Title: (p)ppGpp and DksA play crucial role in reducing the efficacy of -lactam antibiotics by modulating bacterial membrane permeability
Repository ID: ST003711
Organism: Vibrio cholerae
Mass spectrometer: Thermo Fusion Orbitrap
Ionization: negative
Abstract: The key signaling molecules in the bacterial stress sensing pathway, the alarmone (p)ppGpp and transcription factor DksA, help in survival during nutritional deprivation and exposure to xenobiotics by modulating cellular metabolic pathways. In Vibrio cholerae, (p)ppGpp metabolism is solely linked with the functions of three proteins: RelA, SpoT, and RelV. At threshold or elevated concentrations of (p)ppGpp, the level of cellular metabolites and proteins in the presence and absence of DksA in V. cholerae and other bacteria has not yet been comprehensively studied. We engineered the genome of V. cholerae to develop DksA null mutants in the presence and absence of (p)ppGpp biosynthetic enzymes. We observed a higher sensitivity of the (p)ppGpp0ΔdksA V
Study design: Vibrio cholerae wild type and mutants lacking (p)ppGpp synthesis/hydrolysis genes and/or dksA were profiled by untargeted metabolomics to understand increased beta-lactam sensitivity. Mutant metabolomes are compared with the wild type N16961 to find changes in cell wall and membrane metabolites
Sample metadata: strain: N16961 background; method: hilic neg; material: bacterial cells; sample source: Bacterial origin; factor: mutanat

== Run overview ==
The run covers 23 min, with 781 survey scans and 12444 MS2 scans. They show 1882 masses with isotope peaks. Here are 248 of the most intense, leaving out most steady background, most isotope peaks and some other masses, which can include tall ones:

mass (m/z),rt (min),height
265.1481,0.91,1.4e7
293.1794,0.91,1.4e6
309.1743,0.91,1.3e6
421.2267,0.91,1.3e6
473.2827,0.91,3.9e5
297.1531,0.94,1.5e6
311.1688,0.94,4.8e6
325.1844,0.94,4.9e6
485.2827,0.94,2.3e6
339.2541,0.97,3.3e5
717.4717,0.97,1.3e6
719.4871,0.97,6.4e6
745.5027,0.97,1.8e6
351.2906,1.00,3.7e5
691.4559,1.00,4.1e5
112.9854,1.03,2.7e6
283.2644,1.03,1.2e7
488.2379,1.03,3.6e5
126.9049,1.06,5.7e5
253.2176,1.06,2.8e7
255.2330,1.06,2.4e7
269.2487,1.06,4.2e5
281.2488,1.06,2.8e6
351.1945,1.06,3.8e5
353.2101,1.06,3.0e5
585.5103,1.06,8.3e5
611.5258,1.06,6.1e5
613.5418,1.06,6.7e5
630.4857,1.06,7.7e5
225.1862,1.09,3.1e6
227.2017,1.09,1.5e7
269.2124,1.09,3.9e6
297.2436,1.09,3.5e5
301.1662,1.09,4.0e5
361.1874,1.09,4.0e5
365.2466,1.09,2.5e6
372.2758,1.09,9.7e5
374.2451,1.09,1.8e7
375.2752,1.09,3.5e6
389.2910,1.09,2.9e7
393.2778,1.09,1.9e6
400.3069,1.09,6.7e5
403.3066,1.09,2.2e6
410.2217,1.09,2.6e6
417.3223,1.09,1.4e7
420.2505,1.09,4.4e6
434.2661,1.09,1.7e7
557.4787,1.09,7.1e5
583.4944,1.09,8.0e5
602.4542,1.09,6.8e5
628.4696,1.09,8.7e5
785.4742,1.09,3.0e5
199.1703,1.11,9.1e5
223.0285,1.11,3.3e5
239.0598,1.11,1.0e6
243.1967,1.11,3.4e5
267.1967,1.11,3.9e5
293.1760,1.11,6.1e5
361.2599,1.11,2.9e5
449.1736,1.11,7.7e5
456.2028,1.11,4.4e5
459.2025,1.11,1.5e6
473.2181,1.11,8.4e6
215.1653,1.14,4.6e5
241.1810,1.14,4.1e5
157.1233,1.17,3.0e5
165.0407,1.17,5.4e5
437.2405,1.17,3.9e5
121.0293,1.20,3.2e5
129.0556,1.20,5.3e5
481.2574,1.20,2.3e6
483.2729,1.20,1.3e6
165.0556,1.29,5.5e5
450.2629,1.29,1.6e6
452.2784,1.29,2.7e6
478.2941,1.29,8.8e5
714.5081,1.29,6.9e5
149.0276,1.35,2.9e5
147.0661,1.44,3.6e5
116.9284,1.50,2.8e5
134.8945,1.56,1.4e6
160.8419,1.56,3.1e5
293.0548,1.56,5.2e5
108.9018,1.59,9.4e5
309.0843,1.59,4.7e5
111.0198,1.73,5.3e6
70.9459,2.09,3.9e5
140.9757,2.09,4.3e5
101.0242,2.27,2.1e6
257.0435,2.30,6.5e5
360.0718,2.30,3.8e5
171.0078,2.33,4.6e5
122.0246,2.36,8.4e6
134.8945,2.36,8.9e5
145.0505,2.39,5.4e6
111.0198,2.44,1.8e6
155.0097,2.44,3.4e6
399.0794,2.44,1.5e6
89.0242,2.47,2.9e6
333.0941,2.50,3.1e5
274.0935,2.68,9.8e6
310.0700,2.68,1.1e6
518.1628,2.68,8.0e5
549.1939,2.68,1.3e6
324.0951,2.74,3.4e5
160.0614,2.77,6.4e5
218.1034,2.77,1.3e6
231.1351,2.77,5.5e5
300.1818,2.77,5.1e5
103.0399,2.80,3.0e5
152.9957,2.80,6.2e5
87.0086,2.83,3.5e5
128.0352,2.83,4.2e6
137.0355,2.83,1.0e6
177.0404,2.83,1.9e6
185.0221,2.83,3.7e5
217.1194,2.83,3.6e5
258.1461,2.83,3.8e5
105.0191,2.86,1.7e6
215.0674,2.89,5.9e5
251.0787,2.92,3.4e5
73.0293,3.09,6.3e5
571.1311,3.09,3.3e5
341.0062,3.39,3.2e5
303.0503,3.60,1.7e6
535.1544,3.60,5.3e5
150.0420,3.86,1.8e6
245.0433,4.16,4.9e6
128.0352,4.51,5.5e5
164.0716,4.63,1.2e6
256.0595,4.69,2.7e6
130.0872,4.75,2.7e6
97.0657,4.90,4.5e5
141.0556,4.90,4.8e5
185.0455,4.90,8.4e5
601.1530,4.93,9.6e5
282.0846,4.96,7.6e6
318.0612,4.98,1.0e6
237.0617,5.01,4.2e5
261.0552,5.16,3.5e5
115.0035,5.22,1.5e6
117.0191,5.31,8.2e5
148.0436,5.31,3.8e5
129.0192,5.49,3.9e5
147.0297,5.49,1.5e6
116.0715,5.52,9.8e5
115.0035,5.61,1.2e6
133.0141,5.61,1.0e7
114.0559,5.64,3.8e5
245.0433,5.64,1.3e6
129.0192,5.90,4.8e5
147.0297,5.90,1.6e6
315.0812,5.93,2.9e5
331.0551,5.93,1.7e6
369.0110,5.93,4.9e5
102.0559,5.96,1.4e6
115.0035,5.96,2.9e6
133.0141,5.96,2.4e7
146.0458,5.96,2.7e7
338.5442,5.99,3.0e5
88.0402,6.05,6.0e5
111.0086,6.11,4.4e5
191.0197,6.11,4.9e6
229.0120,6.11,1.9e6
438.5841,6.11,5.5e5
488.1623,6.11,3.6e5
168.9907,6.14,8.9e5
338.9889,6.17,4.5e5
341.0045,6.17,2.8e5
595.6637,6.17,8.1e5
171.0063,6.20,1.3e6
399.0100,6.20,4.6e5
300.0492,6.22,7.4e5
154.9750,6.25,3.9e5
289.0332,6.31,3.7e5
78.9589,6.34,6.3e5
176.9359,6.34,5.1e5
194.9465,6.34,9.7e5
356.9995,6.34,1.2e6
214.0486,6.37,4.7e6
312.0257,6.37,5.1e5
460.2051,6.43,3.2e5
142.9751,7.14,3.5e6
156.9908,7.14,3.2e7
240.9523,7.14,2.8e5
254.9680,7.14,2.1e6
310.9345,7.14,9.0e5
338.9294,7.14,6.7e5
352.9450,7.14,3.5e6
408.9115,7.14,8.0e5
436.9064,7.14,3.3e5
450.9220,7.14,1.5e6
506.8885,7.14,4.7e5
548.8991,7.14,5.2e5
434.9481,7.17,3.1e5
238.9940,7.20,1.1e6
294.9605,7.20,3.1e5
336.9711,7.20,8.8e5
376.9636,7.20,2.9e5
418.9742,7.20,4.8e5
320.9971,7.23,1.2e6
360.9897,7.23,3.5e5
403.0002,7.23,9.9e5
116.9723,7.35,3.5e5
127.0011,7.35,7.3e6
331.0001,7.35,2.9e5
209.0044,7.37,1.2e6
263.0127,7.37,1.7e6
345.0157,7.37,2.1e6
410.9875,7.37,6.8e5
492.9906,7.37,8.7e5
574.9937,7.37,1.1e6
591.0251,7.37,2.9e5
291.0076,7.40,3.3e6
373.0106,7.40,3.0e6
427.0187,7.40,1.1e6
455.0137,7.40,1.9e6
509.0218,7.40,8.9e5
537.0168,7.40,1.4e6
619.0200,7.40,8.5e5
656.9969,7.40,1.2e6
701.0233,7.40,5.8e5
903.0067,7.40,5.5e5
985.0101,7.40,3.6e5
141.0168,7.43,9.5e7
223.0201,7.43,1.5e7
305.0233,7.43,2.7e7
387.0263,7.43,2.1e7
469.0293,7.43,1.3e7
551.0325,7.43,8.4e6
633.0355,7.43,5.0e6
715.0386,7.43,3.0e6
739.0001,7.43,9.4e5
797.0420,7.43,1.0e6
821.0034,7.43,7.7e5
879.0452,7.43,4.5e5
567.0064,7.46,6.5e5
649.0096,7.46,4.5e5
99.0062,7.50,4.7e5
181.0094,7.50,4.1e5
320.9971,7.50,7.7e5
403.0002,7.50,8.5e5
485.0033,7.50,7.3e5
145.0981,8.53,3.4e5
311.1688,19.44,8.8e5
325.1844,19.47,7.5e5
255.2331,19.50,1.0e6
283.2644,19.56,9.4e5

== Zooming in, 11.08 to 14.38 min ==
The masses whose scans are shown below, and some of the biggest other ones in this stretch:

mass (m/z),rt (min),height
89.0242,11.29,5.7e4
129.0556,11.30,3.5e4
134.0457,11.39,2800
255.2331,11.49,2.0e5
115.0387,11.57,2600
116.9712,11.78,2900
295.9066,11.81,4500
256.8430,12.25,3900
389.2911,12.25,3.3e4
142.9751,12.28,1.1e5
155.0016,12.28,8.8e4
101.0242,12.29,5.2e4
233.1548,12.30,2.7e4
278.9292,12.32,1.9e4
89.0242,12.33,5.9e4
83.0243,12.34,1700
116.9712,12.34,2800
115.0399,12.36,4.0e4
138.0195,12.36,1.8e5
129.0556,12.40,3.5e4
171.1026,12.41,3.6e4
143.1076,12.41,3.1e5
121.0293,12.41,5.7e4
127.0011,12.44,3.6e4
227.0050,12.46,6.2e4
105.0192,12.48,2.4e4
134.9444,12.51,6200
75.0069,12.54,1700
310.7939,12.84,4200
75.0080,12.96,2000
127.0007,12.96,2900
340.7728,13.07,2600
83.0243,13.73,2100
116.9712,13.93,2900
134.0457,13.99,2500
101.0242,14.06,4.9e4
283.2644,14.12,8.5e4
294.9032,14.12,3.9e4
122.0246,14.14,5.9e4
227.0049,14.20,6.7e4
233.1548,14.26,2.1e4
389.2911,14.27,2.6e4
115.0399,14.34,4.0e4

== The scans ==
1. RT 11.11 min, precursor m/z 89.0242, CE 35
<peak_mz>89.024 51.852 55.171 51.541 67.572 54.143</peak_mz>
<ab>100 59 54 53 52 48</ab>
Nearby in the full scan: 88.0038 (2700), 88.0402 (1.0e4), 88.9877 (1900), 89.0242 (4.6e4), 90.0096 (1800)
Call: Best ion formula, uncertain: C3H5O3-. A better scan would help confirm this. Much of the strong signal is not assigned to this ion.

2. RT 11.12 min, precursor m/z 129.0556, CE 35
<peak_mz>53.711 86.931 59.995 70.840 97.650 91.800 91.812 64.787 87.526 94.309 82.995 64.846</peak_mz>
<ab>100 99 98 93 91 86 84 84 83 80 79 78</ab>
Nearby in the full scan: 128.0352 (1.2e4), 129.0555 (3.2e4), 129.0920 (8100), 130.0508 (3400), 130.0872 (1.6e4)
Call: Ion formula C6H9O3-; adduct and structure open. A better scan would help confirm this. Much of the strong signal is not assigned to this ion.

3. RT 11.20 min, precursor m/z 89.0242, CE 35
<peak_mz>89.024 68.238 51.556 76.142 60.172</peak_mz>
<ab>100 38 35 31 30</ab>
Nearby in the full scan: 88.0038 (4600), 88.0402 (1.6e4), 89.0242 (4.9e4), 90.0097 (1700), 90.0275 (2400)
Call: Best ion formula, uncertain: C3H5O3-. A better scan would help confirm this. Much of the strong signal is not assigned to this ion.

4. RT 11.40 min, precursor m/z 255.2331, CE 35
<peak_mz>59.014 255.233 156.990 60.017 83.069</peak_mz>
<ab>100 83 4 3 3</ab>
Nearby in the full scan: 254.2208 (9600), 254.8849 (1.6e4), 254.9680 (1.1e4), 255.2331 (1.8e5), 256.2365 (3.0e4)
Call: C16H31O2-; most likely C16H32O2 as [M-H]-. No structure assigned.
Peak formulas, by exact mass: 255.233: precursor; 59.014: C2H3O2-

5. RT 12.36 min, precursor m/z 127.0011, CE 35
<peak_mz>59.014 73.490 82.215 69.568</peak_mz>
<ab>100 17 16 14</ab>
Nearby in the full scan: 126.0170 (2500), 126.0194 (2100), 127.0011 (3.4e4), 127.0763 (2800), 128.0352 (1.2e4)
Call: C3H4NaO4-; most likely C3H6O4 as [M+Na-2H]-. No structure assigned. Another ion of the same compound would help confirm this.
Peak formulas, by exact mass: 59.014: C2H3O2- (CHNaO2 lost)

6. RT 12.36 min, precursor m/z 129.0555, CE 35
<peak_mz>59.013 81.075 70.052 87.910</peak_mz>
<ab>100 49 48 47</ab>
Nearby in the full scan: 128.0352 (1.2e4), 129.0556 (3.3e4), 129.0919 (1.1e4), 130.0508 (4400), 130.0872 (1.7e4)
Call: Ion formula C6H9O3-; adduct and structure open. A better scan would help confirm this. Much of the strong signal is not assigned to this ion.

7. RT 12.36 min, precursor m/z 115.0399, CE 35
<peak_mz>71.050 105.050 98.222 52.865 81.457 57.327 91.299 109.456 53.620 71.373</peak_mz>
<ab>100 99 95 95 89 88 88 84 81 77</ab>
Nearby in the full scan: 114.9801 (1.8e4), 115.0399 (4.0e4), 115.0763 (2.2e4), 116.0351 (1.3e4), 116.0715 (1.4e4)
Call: Ion formula C5H7O3-; adduct and structure open. A better scan would help confirm this. Much of the strong signal is not assigned to this ion. The spectrum may be mixed.

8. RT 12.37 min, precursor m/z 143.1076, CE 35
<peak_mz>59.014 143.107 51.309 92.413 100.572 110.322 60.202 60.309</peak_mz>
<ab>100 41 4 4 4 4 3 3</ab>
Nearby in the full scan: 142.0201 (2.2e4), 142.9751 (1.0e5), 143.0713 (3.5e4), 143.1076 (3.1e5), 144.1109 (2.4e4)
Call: C8H15O2-; most likely C8H16O2 as [M-H]-. No structure assigned. A better scan would help confirm this.
Peak formulas, by exact mass: 143.107: precursor; 59.014: C2H3O2- (C6H12 lost)
Candidates for C8H16O2 [M-H]-, with the chance of each: Hexyl acetate, CCCCCCOC(C)=O 22%; none of these 78%

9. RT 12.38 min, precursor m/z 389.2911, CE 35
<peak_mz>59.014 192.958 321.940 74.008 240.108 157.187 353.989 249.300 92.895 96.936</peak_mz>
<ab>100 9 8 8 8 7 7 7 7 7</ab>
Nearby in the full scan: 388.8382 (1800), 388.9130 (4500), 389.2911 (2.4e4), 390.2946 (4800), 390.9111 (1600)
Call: Best ion formula, uncertain: C21H41O6-.
Peak formulas, by exact mass: 59.014: C2H3O2-

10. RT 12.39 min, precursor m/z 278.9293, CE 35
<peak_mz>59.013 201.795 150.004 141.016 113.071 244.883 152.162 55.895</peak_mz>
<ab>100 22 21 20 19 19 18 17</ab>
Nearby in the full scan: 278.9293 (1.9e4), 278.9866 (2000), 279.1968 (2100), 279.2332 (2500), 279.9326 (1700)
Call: Likely salt cluster ion: C4H6O8ClNaK-. A better scan would help confirm this.

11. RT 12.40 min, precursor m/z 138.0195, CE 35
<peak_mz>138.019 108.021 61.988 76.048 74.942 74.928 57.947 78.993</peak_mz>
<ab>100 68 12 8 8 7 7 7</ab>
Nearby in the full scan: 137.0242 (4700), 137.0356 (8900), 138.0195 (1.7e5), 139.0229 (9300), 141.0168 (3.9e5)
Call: Best ion formula, uncertain: C6H4NO3-.

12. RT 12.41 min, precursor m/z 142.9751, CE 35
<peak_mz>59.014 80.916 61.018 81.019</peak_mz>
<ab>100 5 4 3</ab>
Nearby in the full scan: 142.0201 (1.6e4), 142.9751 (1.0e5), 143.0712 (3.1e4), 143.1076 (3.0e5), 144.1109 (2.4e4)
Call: Best ion formula, uncertain: C2H4ClO5-. Another ion of the same compound would help confirm this. The spectrum may be mixed.

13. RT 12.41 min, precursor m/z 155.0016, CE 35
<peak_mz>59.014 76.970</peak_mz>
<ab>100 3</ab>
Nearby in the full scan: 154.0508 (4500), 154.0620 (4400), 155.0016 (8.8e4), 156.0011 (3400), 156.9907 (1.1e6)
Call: Best ion formula, uncertain: C3H7O5S-. The call may need more than this one scan.
Peak formulas, by exact mass: 59.014: C2H3O2- (CH4O3S lost)
Candidates for C3H8O5S [M-H]-, with the chance of each: LLQ, O=S(=O)(O)CC(O)CO 45%; 2,2-dihydroxypropane-1-sulfonic acid, CC(O)(O)CS(=O)(=O)O 3%; none of these 52%

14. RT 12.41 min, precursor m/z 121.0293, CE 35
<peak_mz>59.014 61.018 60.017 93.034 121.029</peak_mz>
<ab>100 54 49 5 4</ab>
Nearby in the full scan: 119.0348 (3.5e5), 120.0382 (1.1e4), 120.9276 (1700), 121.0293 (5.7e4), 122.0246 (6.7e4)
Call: C7H5O2-; most likely C7H6O2 as [M-H]-. No structure assigned. Much of the strong signal is not assigned to this ion.

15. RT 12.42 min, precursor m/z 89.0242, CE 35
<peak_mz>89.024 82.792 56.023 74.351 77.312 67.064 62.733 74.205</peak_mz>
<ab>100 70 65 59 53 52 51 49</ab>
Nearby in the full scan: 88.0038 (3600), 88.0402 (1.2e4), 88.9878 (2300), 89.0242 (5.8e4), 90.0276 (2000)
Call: Best ion formula, uncertain: C3H5O3-. Possibly formed in the source. Much of the strong signal is not assigned to this ion.

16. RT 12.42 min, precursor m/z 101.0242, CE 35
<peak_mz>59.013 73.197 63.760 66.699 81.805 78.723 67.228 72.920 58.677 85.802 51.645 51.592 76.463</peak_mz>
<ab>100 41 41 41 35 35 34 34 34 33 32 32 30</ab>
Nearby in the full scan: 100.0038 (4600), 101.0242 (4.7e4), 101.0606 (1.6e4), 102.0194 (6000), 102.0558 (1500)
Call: Best ion formula, uncertain: C4H5O3-. Much of the strong signal is not assigned to this ion.

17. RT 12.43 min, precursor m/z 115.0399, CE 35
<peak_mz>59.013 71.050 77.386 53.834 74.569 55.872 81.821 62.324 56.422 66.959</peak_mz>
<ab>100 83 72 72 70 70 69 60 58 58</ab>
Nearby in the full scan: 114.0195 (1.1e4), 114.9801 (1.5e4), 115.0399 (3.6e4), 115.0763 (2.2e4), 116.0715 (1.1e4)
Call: Best ion formula, uncertain: C5H7O3-. Much of the strong signal is not assigned to this ion. The spectrum may be mixed.

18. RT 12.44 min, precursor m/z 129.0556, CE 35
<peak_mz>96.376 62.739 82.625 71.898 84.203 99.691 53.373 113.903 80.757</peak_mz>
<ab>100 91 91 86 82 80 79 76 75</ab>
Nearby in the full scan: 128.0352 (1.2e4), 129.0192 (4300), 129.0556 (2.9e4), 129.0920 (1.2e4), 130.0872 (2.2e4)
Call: Best ion formula, uncertain: C6H9O3-. A better scan would help confirm this. Much of the strong signal is not assigned to this ion.

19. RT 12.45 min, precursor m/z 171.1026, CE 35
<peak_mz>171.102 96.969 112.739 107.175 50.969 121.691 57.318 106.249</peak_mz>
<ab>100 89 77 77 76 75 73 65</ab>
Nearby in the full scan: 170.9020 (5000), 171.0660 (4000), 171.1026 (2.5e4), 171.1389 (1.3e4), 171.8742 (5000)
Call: Ion formula C9H15O3-; adduct and structure open. A better scan would help confirm this. Much of the strong signal is not assigned to this ion.

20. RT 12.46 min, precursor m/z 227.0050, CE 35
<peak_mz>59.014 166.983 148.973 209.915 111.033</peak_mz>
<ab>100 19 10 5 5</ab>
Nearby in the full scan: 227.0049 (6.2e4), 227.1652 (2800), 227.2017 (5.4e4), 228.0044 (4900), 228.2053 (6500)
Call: Tentative formulas, best first: C6H11O5S2-, score 0.20. Neutral losses: C2H4O2 to 166.983.

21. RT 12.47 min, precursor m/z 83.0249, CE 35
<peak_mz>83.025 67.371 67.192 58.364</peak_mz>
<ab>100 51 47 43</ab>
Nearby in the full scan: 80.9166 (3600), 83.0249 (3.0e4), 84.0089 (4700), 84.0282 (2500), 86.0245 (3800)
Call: Best ion formula, uncertain: C3H3N2O-. A better scan would help confirm this. Much of the strong signal is not assigned to this ion.

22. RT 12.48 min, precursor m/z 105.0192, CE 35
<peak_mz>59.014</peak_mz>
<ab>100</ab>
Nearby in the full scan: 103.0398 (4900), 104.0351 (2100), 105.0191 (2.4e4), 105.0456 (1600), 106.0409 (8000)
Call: Best ion formula, uncertain: C3H5O4-.
Peak formulas, by exact mass: 59.014: C2H3O2- (CH2O2 lost)

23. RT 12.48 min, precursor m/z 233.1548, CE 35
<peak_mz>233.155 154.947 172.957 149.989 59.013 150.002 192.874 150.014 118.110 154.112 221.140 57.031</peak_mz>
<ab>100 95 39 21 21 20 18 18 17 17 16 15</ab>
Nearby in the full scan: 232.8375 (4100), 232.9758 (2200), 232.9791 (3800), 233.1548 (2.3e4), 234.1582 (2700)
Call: Best ion formula, uncertain: C15H21O2-. A better scan would help confirm this. Much of the strong signal is not assigned to this ion.

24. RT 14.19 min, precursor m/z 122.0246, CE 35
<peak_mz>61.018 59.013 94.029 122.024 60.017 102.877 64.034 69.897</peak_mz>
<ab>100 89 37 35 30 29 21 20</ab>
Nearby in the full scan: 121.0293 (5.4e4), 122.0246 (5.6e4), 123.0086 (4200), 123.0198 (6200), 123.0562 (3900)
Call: C6H4NO2-; most likely C6H5NO2 as [M-H]-. No structure assigned.

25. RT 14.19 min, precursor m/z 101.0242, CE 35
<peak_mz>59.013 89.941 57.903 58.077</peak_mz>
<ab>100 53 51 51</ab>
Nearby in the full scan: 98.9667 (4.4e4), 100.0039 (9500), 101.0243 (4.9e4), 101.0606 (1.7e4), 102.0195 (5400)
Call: Ion formula C4H5O3-; adduct and structure open. A better scan would help confirm this. Much of the strong signal is not assigned to this ion.

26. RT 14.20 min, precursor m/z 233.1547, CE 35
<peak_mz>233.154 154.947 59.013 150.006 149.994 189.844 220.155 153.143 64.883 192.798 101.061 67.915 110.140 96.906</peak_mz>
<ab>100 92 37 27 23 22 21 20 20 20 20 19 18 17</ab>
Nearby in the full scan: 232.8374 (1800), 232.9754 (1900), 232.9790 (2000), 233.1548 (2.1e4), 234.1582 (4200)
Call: Best ion formula, uncertain: C15H21O2-. A better scan would help confirm this. Much of the strong signal is not assigned to this ion.

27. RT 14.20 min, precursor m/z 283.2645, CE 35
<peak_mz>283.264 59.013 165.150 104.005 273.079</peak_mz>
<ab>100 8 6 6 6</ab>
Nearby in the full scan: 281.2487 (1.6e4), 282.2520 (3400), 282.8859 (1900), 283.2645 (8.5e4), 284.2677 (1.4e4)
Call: C18H35O2-; most likely C18H36O2 as [M-H]-. No structure assigned.

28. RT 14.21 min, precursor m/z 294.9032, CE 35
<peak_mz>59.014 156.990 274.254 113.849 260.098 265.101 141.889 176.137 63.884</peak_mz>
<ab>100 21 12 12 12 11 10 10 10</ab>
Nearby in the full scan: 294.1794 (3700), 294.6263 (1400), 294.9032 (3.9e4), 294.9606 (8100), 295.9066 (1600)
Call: Likely salt cluster ion: C4H6O8ClK2-.

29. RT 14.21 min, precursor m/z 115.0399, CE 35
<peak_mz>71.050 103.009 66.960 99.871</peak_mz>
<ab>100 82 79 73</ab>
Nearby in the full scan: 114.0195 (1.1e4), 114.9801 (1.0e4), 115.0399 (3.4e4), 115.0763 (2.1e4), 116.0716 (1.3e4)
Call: Ion formula C5H7O3-; adduct and structure open. A better scan would help confirm this. Much of the strong signal is not assigned to this ion. The spectrum may be mixed.

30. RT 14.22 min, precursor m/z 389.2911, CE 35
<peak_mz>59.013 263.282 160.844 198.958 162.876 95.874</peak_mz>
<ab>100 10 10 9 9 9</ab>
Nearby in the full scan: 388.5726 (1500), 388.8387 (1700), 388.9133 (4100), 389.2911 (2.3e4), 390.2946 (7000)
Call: Best ion formula, uncertain: C21H41O6-.
Peak formulas, by exact mass: 59.013: C2H3O2-

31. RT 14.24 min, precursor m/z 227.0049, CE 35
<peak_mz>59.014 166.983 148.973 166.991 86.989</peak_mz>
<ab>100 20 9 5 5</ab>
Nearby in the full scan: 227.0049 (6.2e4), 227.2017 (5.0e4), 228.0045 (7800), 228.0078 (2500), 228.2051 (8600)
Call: Tentative formulas, best first: C6H11O5S2-, score 0.09. Neutral losses: C2H4O2 to 166.983.

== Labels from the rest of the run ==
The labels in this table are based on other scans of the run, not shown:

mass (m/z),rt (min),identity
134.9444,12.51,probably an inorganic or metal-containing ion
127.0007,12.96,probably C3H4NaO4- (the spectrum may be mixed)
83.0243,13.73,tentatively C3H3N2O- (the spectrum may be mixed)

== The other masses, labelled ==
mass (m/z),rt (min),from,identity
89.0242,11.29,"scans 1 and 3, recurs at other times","tentatively C3H5O3- (the spectrum may be mixed) (perhaps background, or a peak's tail)"
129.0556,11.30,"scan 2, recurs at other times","probably C6H9O3- (the spectrum may be mixed) (perhaps background, or a peak's tail)"
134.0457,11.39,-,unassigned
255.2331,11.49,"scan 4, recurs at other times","probably C16H32O2 [M-H]- (perhaps background, or a peak's tail)"
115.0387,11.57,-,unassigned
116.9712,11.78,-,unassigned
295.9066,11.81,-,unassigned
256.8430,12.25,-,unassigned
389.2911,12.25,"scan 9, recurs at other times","tentatively C21H41O6- (perhaps background, or a peak's tail)"
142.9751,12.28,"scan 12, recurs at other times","tentatively C2H4ClO5- (the spectrum may be mixed) (perhaps background, or a peak's tail)"
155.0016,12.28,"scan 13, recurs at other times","tentatively C3H7O5S- (perhaps background, or a peak's tail)"
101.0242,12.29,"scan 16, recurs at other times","tentatively C4H5O3- (the spectrum may be mixed) (perhaps background, or a peak's tail)"
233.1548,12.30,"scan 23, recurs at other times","tentatively C15H21O2- (the spectrum may be mixed) (perhaps background, or a peak's tail)"
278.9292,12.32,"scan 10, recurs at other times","probably a salt cluster ion (perhaps background, or a peak's tail)"
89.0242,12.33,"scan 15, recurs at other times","tentatively C3H5O3- (the spectrum may be mixed) (perhaps background, or a peak's tail)"
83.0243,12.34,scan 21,tentatively C3H3N2O- (the spectrum may be mixed)
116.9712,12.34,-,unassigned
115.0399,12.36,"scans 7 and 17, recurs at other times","probably C5H7O3- (the spectrum may be mixed) (perhaps background, or a peak's tail)"
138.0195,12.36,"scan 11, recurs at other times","tentatively C6H4NO3- (perhaps background, or a peak's tail)"
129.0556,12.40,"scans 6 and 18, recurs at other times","probably C6H9O3- (the spectrum may be mixed) (perhaps background, or a peak's tail)"
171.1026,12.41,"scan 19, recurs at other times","probably C9H15O3- (the spectrum may be mixed) (perhaps background, or a peak's tail)"
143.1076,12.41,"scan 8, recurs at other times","probably C8H16O2 [M-H]- (perhaps background, or a peak's tail)"
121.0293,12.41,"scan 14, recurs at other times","probably C7H6O2 [M-H]- (the spectrum may be mixed) (perhaps background, or a peak's tail)"
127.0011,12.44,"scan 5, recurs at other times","probably C3H6O4 [M+Na-2H]- (perhaps background, or a peak's tail)"
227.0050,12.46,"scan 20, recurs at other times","unassigned (perhaps background, or a peak's tail)"
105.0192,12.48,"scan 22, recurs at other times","tentatively C3H5O4- (perhaps background, or a peak's tail)"
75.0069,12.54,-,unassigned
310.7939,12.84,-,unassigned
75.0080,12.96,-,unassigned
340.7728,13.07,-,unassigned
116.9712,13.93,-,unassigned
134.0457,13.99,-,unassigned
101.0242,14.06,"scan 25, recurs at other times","probably C4H5O3- (the spectrum may be mixed) (perhaps background, or a peak's tail)"
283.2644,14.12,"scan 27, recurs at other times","probably C18H36O2 [M-H]- (perhaps background, or a peak's tail)"
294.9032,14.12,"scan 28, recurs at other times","probably a salt cluster ion (perhaps background, or a peak's tail)"
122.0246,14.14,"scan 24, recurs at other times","probably C6H5NO2 [M-H]- (perhaps background, or a peak's tail)"
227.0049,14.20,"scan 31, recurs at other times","unassigned (perhaps background, or a peak's tail)"
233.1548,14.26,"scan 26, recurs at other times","tentatively C15H21O2- (the spectrum may be mixed) (perhaps background, or a peak's tail)"
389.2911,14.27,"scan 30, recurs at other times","tentatively C21H41O6- (perhaps background, or a peak's tail)"
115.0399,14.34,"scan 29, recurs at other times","probably C5H7O3- (the spectrum may be mixed) (perhaps background, or a peak's tail)"